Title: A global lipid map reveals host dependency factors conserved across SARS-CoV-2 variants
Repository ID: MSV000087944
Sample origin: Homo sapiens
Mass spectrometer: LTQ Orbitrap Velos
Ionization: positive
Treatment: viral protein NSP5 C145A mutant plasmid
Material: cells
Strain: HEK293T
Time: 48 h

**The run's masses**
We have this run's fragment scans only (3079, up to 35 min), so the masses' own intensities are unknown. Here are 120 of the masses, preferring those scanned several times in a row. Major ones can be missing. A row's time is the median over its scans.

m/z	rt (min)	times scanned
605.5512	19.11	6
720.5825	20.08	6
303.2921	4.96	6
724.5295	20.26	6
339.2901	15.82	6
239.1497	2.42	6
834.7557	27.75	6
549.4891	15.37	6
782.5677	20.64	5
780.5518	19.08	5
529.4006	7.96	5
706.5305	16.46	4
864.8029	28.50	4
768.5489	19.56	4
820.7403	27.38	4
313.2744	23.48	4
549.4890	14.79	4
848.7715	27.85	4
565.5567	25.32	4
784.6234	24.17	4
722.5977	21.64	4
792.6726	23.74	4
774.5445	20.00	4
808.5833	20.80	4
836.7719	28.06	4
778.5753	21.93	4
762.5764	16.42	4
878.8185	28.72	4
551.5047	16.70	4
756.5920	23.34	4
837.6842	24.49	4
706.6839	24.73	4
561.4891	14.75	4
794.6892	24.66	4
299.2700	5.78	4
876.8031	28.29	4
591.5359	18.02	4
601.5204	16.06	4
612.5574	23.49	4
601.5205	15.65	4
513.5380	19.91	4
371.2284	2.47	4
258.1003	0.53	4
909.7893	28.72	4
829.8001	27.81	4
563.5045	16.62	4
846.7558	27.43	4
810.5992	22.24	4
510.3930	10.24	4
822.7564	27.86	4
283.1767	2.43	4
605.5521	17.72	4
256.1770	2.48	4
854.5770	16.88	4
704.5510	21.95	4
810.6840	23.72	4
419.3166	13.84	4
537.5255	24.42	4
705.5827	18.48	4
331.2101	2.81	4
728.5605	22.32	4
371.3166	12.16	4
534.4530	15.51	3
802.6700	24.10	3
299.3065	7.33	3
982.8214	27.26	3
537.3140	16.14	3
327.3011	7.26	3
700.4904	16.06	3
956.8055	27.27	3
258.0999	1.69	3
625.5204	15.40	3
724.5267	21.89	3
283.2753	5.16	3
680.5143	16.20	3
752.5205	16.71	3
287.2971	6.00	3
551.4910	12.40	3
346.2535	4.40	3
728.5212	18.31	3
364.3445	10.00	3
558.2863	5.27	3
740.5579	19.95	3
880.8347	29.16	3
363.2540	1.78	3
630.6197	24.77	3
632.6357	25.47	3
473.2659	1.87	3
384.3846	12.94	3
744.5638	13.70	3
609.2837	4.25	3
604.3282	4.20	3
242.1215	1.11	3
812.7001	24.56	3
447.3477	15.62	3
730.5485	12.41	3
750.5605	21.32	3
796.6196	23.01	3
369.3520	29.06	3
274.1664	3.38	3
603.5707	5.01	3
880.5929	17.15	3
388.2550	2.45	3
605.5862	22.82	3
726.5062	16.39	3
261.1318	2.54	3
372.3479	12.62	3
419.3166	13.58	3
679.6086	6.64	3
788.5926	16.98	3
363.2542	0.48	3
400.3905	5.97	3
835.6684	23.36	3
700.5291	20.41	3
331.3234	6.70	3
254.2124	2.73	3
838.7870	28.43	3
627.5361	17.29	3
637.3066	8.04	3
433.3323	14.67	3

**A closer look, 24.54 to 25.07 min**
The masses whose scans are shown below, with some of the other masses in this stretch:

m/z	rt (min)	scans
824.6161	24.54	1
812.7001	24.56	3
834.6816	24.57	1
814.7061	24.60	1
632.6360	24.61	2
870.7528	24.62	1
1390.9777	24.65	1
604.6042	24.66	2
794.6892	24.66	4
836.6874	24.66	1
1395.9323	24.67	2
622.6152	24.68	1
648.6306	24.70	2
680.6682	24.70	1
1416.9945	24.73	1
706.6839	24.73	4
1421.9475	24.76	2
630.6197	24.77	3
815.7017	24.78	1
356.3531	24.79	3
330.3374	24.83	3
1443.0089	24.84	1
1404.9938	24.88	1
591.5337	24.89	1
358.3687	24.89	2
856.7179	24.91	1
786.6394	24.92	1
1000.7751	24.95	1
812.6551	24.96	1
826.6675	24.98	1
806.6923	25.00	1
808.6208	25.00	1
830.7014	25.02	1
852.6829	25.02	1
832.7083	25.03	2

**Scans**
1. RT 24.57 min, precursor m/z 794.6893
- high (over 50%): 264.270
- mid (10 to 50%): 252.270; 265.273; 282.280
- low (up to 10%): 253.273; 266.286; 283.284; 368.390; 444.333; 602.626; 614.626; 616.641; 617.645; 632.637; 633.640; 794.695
Likely formula C48H93NO8 ([M+H-H2O]+, ion C48H92NO7+). Likely class: Sphingolipids.
Peak formulas, by exact mass: 252.270 C17H34N+; 264.270 C18H34N+; 282.280 C18H36NO+; 616.641 C42H82NO+; 794.695 C48H92NO7+ (precursor)

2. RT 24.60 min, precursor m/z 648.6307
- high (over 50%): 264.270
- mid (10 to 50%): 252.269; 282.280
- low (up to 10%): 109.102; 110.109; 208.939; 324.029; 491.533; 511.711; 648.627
Cer 18:1;O2/24:1, C42H81NO3, [M+H]+; ceramide by its class-specific fragments.
Peak formulas, by exact mass: 252.269 C17H34N+; 264.270 C18H34N+; 282.280 C18H36NO+; 648.627 C42H82NO3+ (precursor)

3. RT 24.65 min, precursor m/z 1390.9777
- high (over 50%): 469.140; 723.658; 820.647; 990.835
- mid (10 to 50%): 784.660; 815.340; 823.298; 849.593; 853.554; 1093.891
Best ion formula, uncertain: C75H142NO17P2+. This scan alone may not settle the call.

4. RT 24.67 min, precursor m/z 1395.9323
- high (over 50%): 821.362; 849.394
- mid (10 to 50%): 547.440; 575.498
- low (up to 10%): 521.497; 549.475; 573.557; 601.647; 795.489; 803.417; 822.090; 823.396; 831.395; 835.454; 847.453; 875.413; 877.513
Best ion formula, uncertain: C75H138NaO17P2+. This scan alone may not settle the call. Much of the strong signal is not assigned to this ion.

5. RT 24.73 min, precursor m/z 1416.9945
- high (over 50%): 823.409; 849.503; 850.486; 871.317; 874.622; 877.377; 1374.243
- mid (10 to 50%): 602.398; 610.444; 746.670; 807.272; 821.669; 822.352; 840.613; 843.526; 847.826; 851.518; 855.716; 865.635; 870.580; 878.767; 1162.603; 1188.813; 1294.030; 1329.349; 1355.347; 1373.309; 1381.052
Best ion formula, uncertain: C77H144NO17P2+. This scan alone may not settle the call. Much of the strong signal is not assigned to this ion.

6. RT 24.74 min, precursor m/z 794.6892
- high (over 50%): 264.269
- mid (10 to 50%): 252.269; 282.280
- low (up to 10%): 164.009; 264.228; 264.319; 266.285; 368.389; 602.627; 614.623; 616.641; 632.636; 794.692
Likely formula C48H93NO8 ([M+H-H2O]+, ion C48H92NO7+).
Peak formulas, by exact mass: 252.269 C17H34N+; 264.269 C18H34N+; 282.280 C18H36NO+; 794.692 C48H92NO7+ (precursor)

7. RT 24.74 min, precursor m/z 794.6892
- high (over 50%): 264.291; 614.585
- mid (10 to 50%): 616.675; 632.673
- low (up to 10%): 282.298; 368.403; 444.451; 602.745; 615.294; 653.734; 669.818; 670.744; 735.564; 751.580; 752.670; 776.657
Likely formula C48H93NO8 ([M+H-H2O]+, ion C48H92NO7+). This scan alone may not settle the call.
Peak formulas, by exact mass: 616.675 C43H86N+; 632.673 C43H86NO+

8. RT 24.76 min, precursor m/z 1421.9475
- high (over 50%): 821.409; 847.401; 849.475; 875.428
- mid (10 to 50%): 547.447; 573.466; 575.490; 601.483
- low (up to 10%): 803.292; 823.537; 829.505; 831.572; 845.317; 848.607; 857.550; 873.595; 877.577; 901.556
Best ion formula, uncertain: C77H140NaO17P2+. Another ion of the same compound would help confirm this. Much of the strong signal is not assigned to this ion.

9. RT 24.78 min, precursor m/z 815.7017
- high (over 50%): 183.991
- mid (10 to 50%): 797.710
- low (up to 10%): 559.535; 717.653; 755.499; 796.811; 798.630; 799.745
Best ion formula, uncertain: C47H96N2O6P+. This scan alone may not settle the call.

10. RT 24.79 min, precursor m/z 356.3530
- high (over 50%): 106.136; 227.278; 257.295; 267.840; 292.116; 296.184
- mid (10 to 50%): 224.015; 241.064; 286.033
The ion is C22H46NO2+.

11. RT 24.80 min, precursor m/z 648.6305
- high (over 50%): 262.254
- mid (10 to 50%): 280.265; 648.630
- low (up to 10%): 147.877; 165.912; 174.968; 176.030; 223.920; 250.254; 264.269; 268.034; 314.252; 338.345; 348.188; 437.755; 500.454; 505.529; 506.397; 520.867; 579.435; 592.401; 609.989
Likely formula C42H81NO3 ([M+H]+, ion C42H82NO3+). This scan alone may not settle the call.
Peak formulas, by exact mass: 250.254 C17H32N+; 262.254 C18H32N+; 264.269 C18H34N+; 280.265 C18H34NO+; 648.630 C42H82NO3+ (precursor)

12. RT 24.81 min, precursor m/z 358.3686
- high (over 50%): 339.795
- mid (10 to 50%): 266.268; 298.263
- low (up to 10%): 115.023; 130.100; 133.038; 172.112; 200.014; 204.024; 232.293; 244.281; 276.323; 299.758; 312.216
Best ion formula, uncertain: C22H48NO2+.

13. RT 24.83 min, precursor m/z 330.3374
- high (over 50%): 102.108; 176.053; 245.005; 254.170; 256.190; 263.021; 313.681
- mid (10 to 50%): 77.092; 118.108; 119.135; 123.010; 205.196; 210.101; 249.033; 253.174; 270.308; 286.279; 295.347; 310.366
The ion is C20H44NO2+. Much of the strong signal is not assigned to this ion.

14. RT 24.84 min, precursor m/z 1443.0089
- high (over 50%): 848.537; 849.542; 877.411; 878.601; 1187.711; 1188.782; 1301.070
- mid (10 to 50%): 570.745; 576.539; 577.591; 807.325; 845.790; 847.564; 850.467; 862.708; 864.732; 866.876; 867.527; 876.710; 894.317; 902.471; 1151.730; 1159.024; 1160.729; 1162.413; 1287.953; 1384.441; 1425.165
Best ion formula, uncertain: C79H146NO17P2+. Much of the strong signal is not assigned to this ion.

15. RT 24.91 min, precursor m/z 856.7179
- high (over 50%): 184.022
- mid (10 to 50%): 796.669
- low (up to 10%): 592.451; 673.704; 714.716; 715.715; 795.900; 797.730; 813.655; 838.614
Best ion formula, uncertain: C50H99NO7P+. This scan alone may not settle the call. Much of the strong signal is not assigned to this ion.

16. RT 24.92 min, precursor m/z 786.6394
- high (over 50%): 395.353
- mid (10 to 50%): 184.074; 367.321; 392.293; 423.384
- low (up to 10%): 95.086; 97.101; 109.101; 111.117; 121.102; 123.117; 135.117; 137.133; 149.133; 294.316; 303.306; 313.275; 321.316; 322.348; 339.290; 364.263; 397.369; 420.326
Tentatively the lipid PE O-40:2 (C45H88NO7P, [M+H]+).
Peak formulas, by exact mass: 95.086 C7H11+; 97.101 C7H13+; 184.074 C5H15NO4P+; 294.316 C20H40N+; 313.275 C19H37O3+; 321.316 C22H41O+; 367.321 C23H43O3+; 392.293 C20H43NO4P+; 395.353 C25H47O3+; 423.384 C27H51O3+

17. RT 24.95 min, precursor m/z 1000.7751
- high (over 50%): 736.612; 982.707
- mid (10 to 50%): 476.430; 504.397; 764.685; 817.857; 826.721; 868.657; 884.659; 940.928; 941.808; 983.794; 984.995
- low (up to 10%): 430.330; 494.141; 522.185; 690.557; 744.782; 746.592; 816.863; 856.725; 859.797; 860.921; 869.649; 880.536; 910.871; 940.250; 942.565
Best ion formula, uncertain: C60H107NO8P+. This scan alone may not settle the call.

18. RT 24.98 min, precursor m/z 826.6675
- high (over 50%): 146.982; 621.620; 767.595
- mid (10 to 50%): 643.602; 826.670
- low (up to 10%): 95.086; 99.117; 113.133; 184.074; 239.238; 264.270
Likely formula C46H94NO7P ([M+Na]+, ion C46H94NNaO7P+).
Peak formulas, by exact mass: 146.982 C2H5NaO4P+; 621.620 C41H81O3+; 767.595 C43H85NaO7P+ (C3H9N lost); 826.670 C46H94NNaO7P+ (precursor)

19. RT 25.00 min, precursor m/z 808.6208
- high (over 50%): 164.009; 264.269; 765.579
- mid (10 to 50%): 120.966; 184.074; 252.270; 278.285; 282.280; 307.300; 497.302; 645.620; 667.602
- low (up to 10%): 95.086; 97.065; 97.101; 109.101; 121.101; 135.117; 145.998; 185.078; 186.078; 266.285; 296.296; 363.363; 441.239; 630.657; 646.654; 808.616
Best ion formula, uncertain: C47H87NO7P+. This scan alone may not settle the call.
Peak formulas, by exact mass: 95.086 C7H11+; 97.065 C6H9O+; 97.101 C7H13+; 109.101 C8H13+; 121.101 C9H13+; 135.117 C10H15+; 184.074 C5H15NO4P+; 252.270 C17H34N+; 264.269 C18H34N+; 266.285 C18H36N+; 278.285 C19H36N+; 282.280 C18H36NO+; 296.296 C19H38NO+; 307.300 C21H39O+; 363.363 C25H47O+; 630.657 C43H84NO+; 645.620 C43H81O3+; 667.602 C45H79O3+; 765.579 C45H82O7P+ (C2H5N lost); 808.616 C47H87NO7P+ (precursor)

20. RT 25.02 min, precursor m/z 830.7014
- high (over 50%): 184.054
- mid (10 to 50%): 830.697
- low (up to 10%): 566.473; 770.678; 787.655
Tentatively the lipid PC O-40:1 (C48H97NO7P, [M]+).

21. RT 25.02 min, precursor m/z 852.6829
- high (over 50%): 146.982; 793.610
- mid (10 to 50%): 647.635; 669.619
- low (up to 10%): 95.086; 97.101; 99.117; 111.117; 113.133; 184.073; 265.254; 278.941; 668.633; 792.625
Likely formula C48H96NO7P ([M+Na]+, ion C48H96NNaO7P+).
Peak formulas, by exact mass: 146.982 C2H5NaO4P+; 792.625 C45H88NNaO6P+ (C3H8O lost); 793.610 C45H87NaO7P+ (C3H9N lost)

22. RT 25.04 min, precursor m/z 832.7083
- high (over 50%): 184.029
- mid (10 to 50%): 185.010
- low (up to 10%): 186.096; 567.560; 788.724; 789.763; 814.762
Best ion formula, uncertain: C48H97NO7P+. The selected precursor is its M+2 isotope peak.

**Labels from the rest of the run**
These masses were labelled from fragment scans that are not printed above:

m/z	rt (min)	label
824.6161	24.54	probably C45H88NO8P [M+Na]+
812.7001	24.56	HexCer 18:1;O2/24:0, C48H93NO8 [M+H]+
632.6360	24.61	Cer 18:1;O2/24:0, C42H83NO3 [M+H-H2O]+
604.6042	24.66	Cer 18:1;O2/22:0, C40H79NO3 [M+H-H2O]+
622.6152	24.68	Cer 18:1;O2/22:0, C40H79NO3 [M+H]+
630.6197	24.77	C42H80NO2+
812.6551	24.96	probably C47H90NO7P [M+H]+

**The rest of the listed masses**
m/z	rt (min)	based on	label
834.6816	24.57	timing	probably [M+Na]+ of the molecule that gives 812.7001 (HexCer 18:1;O2/24:0)
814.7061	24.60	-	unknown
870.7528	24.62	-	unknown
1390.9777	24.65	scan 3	tentatively C75H142NO17P2+
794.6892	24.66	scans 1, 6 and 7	probably C48H93NO8 [M+H-H2O]+
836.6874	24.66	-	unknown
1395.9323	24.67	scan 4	tentatively C75H138NaO17P2+ (the spectrum may be mixed)
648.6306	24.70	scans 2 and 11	Cer 18:1;O2/24:1, C42H81NO3 [M+H]+
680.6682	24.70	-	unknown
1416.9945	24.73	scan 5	tentatively C77H144NO17P2+ (the spectrum may be mixed)
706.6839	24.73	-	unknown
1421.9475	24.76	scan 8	tentatively C77H140NaO17P2+ (the spectrum may be mixed)
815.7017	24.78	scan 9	tentatively C47H96N2O6P+
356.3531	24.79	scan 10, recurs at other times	probably C22H46NO2+ (perhaps background, or a peak's tail)
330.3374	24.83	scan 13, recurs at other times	probably C20H44NO2+ (the spectrum may be mixed) (perhaps background, or a peak's tail)
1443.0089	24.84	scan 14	tentatively C79H146NO17P2+ (the spectrum may be mixed)
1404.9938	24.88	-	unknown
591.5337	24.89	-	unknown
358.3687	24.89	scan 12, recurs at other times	tentatively C22H48NO2+ (perhaps background, or a peak's tail)
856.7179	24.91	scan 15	tentatively C50H99NO7P+ (the spectrum may be mixed)
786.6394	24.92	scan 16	tentatively PE O-40:2, C45H88NO7P [M+H]+
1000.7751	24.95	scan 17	tentatively C60H107NO8P+
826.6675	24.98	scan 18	probably C46H94NO7P [M+Na]+
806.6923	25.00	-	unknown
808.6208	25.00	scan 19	tentatively C47H87NO7P+
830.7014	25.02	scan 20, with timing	tentatively PC O-40:1, C48H97NO7P [M]+, though it may just be [M+H]+ of the molecule that gives 852.6829 (C48H96NO7P)
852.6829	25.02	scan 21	probably C48H96NO7P [M+Na]+
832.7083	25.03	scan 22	perhaps an isotope peak of C48H97NO7P+

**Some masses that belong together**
- At 24.56 min, 2 masses probably come from one molecule, HexCer 18:1;O2/24:0 (C48H93NO8): 812.7001 [M+H]+ and 834.6816 [M+Na]+.